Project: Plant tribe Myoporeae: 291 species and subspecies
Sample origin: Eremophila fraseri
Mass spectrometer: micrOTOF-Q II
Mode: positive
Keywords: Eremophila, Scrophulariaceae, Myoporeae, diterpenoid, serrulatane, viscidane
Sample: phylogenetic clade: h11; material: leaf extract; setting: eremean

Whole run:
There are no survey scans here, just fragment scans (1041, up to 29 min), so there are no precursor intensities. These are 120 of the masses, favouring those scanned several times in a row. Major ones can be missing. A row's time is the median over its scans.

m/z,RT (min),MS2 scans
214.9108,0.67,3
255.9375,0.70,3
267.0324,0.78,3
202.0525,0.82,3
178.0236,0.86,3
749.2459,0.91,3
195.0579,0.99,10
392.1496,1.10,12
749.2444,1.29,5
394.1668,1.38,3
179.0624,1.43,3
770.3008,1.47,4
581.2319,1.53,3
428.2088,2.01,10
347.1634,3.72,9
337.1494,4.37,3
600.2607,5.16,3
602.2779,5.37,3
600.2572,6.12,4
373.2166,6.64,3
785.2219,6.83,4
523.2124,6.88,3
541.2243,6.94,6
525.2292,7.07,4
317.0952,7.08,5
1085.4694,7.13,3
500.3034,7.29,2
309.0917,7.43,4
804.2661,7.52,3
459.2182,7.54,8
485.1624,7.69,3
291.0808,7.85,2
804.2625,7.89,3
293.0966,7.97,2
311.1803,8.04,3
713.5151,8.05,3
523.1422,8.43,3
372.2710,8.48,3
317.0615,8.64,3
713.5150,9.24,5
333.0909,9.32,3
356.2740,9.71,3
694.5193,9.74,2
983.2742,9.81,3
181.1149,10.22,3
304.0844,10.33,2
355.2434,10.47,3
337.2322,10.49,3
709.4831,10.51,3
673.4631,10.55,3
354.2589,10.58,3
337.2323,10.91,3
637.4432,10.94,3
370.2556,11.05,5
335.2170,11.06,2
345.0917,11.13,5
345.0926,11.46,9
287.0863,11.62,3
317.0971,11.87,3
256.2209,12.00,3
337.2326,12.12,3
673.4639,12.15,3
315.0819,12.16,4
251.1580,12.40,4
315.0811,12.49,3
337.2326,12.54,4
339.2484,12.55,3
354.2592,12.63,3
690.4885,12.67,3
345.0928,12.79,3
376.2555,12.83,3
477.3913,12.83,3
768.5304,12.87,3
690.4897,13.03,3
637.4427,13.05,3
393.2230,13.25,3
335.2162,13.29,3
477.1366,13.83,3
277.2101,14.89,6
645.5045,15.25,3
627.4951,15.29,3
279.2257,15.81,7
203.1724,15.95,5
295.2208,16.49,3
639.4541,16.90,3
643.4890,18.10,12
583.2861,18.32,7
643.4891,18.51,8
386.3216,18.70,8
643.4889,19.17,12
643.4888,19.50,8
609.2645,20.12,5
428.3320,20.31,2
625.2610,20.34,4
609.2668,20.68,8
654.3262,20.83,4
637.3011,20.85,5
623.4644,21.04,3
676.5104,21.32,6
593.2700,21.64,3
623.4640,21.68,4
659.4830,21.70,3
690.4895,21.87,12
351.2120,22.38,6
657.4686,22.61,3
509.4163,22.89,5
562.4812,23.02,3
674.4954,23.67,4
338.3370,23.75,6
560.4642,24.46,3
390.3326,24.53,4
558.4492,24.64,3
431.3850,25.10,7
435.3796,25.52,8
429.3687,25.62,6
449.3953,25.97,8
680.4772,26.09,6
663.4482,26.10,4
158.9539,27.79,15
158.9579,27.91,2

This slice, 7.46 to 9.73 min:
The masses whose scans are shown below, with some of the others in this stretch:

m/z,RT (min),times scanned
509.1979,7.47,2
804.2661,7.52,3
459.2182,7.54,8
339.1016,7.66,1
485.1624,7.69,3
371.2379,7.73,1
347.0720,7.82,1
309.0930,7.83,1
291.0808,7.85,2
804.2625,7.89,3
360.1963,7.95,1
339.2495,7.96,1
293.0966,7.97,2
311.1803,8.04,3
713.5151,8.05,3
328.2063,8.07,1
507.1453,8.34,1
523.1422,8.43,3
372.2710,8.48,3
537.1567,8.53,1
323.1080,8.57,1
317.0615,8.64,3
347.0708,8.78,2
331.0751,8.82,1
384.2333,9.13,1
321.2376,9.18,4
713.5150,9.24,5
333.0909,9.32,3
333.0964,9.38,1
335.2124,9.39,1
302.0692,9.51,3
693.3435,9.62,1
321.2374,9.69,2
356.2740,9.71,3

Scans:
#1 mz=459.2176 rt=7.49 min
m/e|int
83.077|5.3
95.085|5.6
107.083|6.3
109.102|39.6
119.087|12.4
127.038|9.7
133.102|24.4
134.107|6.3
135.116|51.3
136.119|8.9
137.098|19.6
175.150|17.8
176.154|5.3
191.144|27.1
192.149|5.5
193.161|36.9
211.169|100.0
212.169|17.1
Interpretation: [M+H]+ of C22H34O10; a weak lead is CC1=CC(=O)CC(C)(C)C1CCC(C)OC1OC(COC(=O)CC(=O)O)C(O)C(O)C1O or something close to it.
Peak formulas, by exact mass: 211.169 C13H23O2+ | 191.144 C13H19O+ | 135.116 C10H15+ | 133.102 C10H13+ | 127.038 C6H7O3+ | 109.102 C8H13+ | 95.085 C7H11+

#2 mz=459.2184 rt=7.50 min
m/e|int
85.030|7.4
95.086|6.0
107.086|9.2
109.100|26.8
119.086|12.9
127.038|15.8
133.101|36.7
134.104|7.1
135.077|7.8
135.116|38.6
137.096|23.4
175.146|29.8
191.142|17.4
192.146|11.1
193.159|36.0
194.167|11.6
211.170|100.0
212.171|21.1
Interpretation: [M+H]+ of C22H34O10; a weak lead is CC1=CC(=O)CC(C)(C)C1CCC(C)OC1OC(COC(=O)CC(=O)O)C(O)C(O)C1O or something close to it. Class: Fatty Acyls.
Peak formulas, by exact mass: 211.170 C13H23O2+ | 193.159 C13H21O+ | 191.142 C13H19O+ | 137.096 C9H13O+ | 135.116 C10H15+ | 133.101 C10H13+ | 127.038 C6H7O3+ | 119.086 C9H11+ | 109.100 C8H13+ | 107.086 C8H11+ | 95.086 C7H11+ | 85.030 C4H5O2+

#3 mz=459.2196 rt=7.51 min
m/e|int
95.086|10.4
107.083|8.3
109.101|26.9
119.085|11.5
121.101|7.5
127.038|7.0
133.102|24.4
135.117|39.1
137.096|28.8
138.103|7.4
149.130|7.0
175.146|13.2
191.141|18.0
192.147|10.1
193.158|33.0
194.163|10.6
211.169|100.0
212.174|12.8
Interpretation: [M+H]+ of C22H34O10; a weak lead is CC1=CC(=O)CC(C)(C)C1CCC(C)OC1OC(COC(=O)CC(=O)O)C(O)C(O)C1O or something close to it. Class: Fatty Acyls.
Peak formulas, by exact mass: 211.169 C13H23O2+ | 193.158 C13H21O+ | 191.141 C13H19O+ | 175.146 C13H19+ | 149.130 C11H17+ | 137.096 C9H13O+ | 135.117 C10H15+ | 133.102 C10H13+ | 127.038 C6H7O3+ | 121.101 C9H13+ | 119.085 C9H11+ | 109.101 C8H13+ | 95.086 C7H11+

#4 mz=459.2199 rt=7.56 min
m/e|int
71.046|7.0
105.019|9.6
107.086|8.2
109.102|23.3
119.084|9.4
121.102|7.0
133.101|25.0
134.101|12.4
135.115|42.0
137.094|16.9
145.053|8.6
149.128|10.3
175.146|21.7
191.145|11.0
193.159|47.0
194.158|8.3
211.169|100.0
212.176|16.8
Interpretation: [M+H]+ of C22H34O10; a weak lead is CC1=CC(=O)CC(C)(C)C1CCC(C)OC1OC(COC(=O)CC(=O)O)C(O)C(O)C1O or something close to it. Class: Fatty Acyls.
Peak formulas, by exact mass: 211.169 C13H23O2+ | 193.159 C13H21O+ | 191.145 C13H19O+ | 175.146 C13H19+ | 135.115 C10H15+ | 133.101 C10H13+ | 121.102 C9H13+ | 119.084 C9H11+ | 109.102 C8H13+ | 107.086 C8H11+ | 105.019 C3H5O4+

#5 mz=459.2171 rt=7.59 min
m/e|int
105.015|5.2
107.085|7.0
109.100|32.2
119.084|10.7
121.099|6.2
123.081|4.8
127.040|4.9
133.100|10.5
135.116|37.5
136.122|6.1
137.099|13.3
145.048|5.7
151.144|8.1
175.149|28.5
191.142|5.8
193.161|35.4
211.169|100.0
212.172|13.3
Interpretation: [M+H]+ of C22H34O10; a weak lead is CC1=CC(=O)CC(C)(C)C1CCC(C)OC1OC(COC(=O)CC(=O)O)C(O)C(O)C1O or something close to it. Class: Fatty Acyls.
Peak formulas, by exact mass: 211.169 C13H23O2+ | 193.161 C13H21O+ | 191.142 C13H19O+ | 175.149 C13H19+ | 145.048 C6H9O4+ | 135.116 C10H15+ | 133.100 C10H13+ | 127.040 C6H7O3+ | 123.081 C8H11O+ | 119.084 C9H11+ | 109.100 C8H13+ | 107.085 C8H11+

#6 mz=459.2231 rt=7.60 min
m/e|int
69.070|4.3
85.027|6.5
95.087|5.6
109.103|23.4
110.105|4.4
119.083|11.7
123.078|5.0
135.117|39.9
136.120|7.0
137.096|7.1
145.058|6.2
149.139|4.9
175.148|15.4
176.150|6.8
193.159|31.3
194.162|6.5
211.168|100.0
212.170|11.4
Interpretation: [M+H]+ of C22H34O10; a weak lead is CC1=CC(=O)CC(C)(C)C1CCC(C)OC1OC(COC(=O)CC(=O)O)C(O)C(O)C1O or something close to it.
Peak formulas, by exact mass: 211.168 C13H23O2+ | 193.159 C13H21O+ | 175.148 C13H19+ | 137.096 C9H13O+ | 135.117 C10H15+ | 109.103 C8H13+ | 95.087 C7H11+ | 85.027 C4H5O2+ | 69.070 C5H9+

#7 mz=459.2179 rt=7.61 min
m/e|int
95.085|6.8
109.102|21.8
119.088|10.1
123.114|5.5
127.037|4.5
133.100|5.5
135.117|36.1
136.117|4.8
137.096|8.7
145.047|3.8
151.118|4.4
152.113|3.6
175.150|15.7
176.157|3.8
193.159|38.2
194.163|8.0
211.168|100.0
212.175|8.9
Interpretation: [M+H]+ of C22H34O10; a weak lead is CC1=CC(=O)CC(C)(C)C1CCC(C)OC1OC(COC(=O)CC(=O)O)C(O)C(O)C1O or something close to it. Class: Fatty Acyls.
Peak formulas, by exact mass: 211.168 C13H23O2+ | 193.159 C13H21O+ | 175.150 C13H19+ | 137.096 C9H13O+ | 135.117 C10H15+ | 133.100 C10H13+ | 127.037 C6H7O3+ | 109.102 C8H13+ | 95.085 C7H11+

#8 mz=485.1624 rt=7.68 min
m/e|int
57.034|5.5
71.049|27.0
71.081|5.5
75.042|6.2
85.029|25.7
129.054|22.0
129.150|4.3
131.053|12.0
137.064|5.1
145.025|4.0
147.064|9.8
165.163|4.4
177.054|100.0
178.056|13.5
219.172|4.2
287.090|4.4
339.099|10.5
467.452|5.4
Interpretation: Ion formula C22H29O12+; adduct and structure open.
Peak formulas, by exact mass: 287.090 C16H15O5+ loss of C6H14O7 | 219.172 C15H23O+ | 177.054 C10H9O3+ | 165.163 C12H21+ | 147.064 C6H11O4+ | 129.054 C6H9O3+ | 85.029 C4H5O2+ | 75.042 C3H7O2+ | 71.049 C4H7O+ | 57.034 C3H5O+

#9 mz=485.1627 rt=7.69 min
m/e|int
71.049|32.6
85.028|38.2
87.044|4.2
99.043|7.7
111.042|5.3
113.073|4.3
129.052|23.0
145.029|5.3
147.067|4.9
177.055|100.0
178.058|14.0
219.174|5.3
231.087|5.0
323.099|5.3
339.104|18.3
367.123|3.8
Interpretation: Ion formula C22H29O12+; adduct and structure open.
Peak formulas, by exact mass: 339.104 C16H19O8+ loss of C6H10O4 | 323.099 C12H19O10+ loss of C10H10O2 | 231.087 C10H15O6+ | 219.174 C15H23O+ | 177.055 C10H9O3+ | 145.029 C9H5O2+ | 99.043 C5H7O2+ | 87.044 C4H7O2+ | 85.028 C4H5O2+ | 71.049 C4H7O+

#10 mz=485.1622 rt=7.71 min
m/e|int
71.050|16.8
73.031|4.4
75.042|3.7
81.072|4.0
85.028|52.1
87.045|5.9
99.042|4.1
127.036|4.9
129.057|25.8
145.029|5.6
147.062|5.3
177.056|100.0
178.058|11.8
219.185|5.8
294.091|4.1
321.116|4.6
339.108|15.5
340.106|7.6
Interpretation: Ion formula C22H29O12+; adduct and structure open.
Peak formulas, by exact mass: 339.108 C16H19O8+ loss of C6H10O4 | 321.116 C13H21O9+ loss of C9H8O3 | 177.056 C10H9O3+ | 145.029 C9H5O2+ | 99.042 C5H7O2+ | 87.045 C4H7O2+ | 85.028 C4H5O2+ | 71.050 C4H7O+

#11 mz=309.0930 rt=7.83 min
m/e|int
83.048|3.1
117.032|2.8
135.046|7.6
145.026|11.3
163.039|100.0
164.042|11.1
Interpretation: Ion formula C15H17O7+; adduct and structure open.
Peak formulas, by exact mass: 163.039 C9H7O3+ loss of C6H10O4

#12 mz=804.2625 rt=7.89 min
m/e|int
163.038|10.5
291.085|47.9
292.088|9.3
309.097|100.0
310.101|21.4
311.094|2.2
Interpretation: Best ion formula, uncertain: C34H46NO21+.
Peak formulas, by exact mass: 309.097 C15H17O7+ | 291.085 C15H15O6+ | 163.038 C9H7O3+

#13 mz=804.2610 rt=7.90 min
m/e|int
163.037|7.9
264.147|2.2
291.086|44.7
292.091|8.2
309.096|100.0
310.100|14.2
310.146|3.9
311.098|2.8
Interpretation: Best ion formula, uncertain: C34H46NO21+.
Peak formulas, by exact mass: 309.096 C15H17O7+ | 291.086 C15H15O6+ | 163.037 C9H7O3+

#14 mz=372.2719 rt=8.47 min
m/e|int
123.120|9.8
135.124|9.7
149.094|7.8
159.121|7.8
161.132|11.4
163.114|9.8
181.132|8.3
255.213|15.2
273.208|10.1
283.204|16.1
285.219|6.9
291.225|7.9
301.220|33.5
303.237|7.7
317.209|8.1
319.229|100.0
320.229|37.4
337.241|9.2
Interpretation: Best ion formula, uncertain: C20H38NO5+.
Ranked candidates for C20H34O5 [M+NH4]+: PGD1, CCCCCC(O)C=CC1C(=O)CC(O)C1CCCCCCC(=O)O, p=11% | something else, p=89%
Peak formulas, by exact mass: 337.241 C20H33O4+ loss of H2O + NH3 | 319.229 C20H31O3+ loss of 2 H2O + NH3 | 283.204 C20H27O+ | 273.208 C15H29O4+ loss of C5H9NO | 255.213 C19H27+ | 161.132 C12H17+

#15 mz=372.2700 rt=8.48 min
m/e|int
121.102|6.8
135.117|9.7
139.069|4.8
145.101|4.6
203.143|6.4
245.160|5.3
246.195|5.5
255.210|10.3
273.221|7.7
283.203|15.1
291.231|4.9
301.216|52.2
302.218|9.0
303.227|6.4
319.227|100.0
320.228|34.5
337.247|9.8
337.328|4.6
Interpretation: Ion formula C20H38NO5+; adduct and structure open. This scan alone may not settle the call.
Peak formulas, by exact mass: 319.227 C20H31O3+ loss of 2 H2O + NH3 | 301.216 C20H29O2+ | 291.231 C19H31O2+ | 283.203 C20H27O+ | 273.221 C19H29O+ | 255.210 C19H27+ | 203.143 C14H19O+ | 145.101 C11H13+ | 135.117 C10H15+ | 121.102 C9H13+

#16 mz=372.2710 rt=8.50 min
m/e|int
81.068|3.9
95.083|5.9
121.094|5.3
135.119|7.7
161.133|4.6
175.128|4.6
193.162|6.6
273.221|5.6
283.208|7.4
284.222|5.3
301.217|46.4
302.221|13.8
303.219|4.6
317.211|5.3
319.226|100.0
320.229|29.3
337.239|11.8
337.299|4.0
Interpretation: Ion formula C20H38NO5+; adduct and structure open.
Peak formulas, by exact mass: 337.239 C20H33O4+ loss of H2O + NH3 | 319.226 C20H31O3+ loss of 2 H2O + NH3 | 301.217 C20H29O2+ | 284.222 C16H30NO3+ loss of C4H8O2 | 283.208 C20H27O+ | 273.221 C19H29O+ | 161.133 C12H17+

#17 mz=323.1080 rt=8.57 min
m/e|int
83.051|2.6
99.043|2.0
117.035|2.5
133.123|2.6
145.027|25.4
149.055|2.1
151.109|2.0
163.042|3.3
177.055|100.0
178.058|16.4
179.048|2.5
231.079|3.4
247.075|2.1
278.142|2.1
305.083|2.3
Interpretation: [M+H-H2O]+ of C16H20O8; a weak lead is COc1cc(C=CC(=O)OC2C(C)OC(O)C(O)C2O)ccc1O or something close to it. Class: Cinnamic acids and derivatives.
Ranked candidates for C16H20O8 [M+H-H2O]+: COc1cc(C=CC(=O)OC2C(C)OC(O)C(O)C2O)ccc1O, p=40% | COc1cc(C=CC(=O)OC2C(O)C(C)OC(O)C2O)ccc1O, p=6% | COc1cc(C=CC(=O)OC2C(O)OC(C)C(O)C2O)ccc1O, p=6% | something else, p=48%
Peak formulas, by exact mass: 177.055 C10H9O3+ loss of C6H10O4 | 145.027 C9H5O2+ loss of C7H14O5

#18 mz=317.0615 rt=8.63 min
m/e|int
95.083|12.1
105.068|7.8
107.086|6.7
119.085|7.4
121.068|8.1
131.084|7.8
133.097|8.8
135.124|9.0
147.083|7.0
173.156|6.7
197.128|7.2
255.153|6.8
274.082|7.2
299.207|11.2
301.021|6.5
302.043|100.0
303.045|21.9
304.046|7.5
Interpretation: Best ion formula, uncertain: C16H13O7+. This scan alone may not settle the call.

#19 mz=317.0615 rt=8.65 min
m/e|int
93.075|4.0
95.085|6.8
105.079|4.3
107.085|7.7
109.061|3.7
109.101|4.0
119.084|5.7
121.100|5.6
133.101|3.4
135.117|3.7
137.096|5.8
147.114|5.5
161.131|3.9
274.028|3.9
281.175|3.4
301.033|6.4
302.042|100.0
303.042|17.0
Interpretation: Ion formula C16H13O7+; adduct and structure open. Class: Flavonoids.
Peak formulas, by exact mass: 301.033 C15H9O7+ loss of CH4

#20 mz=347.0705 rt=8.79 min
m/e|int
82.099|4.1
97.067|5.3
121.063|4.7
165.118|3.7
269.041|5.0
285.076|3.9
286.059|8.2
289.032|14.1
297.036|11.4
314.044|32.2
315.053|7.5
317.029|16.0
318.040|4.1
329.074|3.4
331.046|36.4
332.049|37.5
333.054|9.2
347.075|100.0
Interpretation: Reads as metal adduct ion.

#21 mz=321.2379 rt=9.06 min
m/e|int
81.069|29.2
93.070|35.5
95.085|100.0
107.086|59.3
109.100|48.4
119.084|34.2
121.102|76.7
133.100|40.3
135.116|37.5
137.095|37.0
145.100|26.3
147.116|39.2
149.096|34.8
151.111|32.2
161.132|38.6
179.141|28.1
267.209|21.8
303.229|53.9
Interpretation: Ion formula C20H33O3+; adduct and structure open.
Peak formulas, by exact mass: 303.229 C20H31O2+ loss of H2O | 267.209 C20H27+ loss of 3 H2O | 179.141 C12H19O+ loss of C8H14O2 | 161.132 C12H17+ loss of C8H16O3 | 151.111 C10H15O+ loss of C10H18O2 | 149.096 C10H13O+ loss of C10H20O2 | 147.116 C11H15+ loss of C9H18O3 | 145.100 C11H13+ loss of C9H20O3 | 137.095 C9H13O+ loss of C11H20O2 | 135.116 C10H15+ loss of C10H18O3 | 133.100 C10H13+ loss of C10H20O3 | 121.102 C9H13+ | 119.084 C9H11+ | 109.100 C8H13+ | 107.086 C8H11+ | 95.085 C7H11+ | 93.070 C7H9+ | 81.069 C6H9+

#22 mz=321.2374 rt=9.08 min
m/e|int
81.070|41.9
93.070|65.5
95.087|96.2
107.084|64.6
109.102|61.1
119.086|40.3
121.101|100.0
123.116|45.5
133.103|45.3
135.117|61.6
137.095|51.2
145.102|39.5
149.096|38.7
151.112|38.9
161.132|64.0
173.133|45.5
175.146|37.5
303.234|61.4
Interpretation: Ion formula C20H33O3+; adduct and structure open.
Peak formulas, by exact mass: 303.234 C20H31O2+ loss of H2O | 175.146 C13H19+ loss of C7H14O3 | 173.133 C13H17+ loss of C7H16O3 | 161.132 C12H17+ loss of C8H16O3 | 151.112 C10H15O+ loss of C10H18O2 | 149.096 C10H13O+ loss of C10H20O2 | 145.102 C11H13+ loss of C9H20O3 | 137.095 C9H13O+ loss of C11H20O2 | 135.117 C10H15+ loss of C10H18O3 | 133.103 C10H13+ loss of C10H20O3 | 123.116 C9H15+ loss of C11H18O3 | 121.101 C9H13+ | 119.086 C9H11+ | 109.102 C8H13+ | 107.084 C8H11+ | 95.087 C7H11+ | 93.070 C7H9+ | 81.070 C6H9+

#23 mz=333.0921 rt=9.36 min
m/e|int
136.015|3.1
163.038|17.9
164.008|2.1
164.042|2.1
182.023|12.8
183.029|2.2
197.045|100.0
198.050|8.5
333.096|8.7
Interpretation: Best ion formula, uncertain: C17H17O7+.
Ranked candidates for C17H16O7 [M+H]+: COc1c(O)cc2c(c1OC)OC(c1cc(O)ccc1O)CC2=O, p=8% | Dioclein, COc1cc2c(c(O)c1OC)C(=O)CC(c1cc(O)ccc1O)O2, p=8% | 5,2',5'-trihydroxy-7,8-dimethoxyflavanone, COc1cc(O)c2c(c1OC)OC(c1cc(O)ccc1O)CC2=O, p=4% | CCOc1c(O)cc2c(c1O)C(=O)CC(c1cccc(O)c1O)O2, p=3% | something else, p=77%
Peak formulas, by exact mass: 333.096 C17H17O7+ precursor | 197.045 C9H9O5+ loss of C8H8O2 | 163.038 C9H7O3+ loss of C8H10O4

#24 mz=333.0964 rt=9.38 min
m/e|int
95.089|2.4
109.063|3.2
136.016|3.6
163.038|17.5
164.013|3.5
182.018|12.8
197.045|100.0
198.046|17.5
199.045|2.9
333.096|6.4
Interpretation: Best ion formula, uncertain: C17H17O7+.
Ranked candidates for C17H16O7 [M+H]+: COc1c(O)cc2c(c1OC)OC(c1cc(O)ccc1O)CC2=O, p=8% | Dioclein, COc1cc2c(c(O)c1OC)C(=O)CC(c1cc(O)ccc1O)O2, p=8% | 5,2',5'-trihydroxy-7,8-dimethoxyflavanone, COc1cc(O)c2c(c1OC)OC(c1cc(O)ccc1O)CC2=O, p=4% | CCOc1c(O)cc2c(c1O)C(=O)CC(c1cccc(O)c1O)O2, p=3% | something else, p=77%
Peak formulas, by exact mass: 333.096 C17H17O7+ precursor | 197.045 C9H9O5+ loss of C8H8O2 | 163.038 C9H7O3+ loss of C8H10O4

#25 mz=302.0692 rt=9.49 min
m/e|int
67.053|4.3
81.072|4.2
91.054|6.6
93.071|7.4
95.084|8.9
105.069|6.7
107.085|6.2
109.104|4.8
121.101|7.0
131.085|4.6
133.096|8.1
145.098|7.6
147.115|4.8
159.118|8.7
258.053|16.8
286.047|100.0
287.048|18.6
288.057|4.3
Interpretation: Best ion formula, uncertain: C15H12NO6+.
Peak formulas, by exact mass: 91.054 C7H7+ | 67.053 C5H7+

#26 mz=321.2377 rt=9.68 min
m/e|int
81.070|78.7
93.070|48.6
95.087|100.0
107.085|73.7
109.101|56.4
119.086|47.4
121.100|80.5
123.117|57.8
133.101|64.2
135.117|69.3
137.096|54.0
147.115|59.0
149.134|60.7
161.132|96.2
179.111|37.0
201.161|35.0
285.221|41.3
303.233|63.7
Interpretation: Best ion formula, uncertain: C18H34NaO3+. This spectrum alone may not be enough to confirm it.
Peak formulas, by exact mass: 149.134 C11H17+ | 137.096 C9H13O+ | 135.117 C10H15+ | 133.101 C10H13+ | 123.117 C9H15+ loss of C9H19NaO3 | 119.086 C9H11+ | 109.101 C8H13+ | 107.085 C8H11+ | 95.087 C7H11+ | 93.070 C7H9+ | 81.070 C6H9+

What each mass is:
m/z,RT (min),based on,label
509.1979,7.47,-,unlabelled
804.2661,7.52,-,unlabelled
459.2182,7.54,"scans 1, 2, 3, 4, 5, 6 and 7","tentatively CC1=CC(=O)CC(C)(C)C1CCC(C)OC1OC(COC(=O)CC(=O)O)C(O)C(O)C1O or an isomer, C22H34O10 [M+H]+"
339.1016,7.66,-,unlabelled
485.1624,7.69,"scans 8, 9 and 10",C22H29O12+
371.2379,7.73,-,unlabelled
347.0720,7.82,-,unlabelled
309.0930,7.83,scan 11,C15H17O7+
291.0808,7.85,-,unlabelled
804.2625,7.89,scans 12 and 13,tentatively C34H46NO21+
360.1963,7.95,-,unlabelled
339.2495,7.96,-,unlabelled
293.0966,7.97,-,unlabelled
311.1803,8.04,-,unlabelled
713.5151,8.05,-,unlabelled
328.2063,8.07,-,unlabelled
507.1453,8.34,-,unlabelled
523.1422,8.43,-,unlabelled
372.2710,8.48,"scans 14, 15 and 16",tentatively C20H38NO5+
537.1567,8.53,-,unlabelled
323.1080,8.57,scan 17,"tentatively COc1cc(C=CC(=O)OC2C(C)OC(O)C(O)C2O)ccc1O or an isomer, C16H20O8 [M+H-H2O]+"
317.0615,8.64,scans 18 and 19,tentatively C16H13O7+
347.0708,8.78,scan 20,probably a metal adduct ion
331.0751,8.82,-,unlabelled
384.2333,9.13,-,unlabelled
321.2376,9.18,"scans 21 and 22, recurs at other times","C20H33O3+ (perhaps background, or a peak's tail)"
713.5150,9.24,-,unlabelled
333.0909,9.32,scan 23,tentatively C17H17O7+
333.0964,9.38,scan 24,tentatively C17H17O7+
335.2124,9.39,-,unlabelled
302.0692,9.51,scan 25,tentatively C15H12NO6+
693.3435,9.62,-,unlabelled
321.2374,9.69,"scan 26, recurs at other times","tentatively C18H34NaO3+ (perhaps background, or a peak's tail)"
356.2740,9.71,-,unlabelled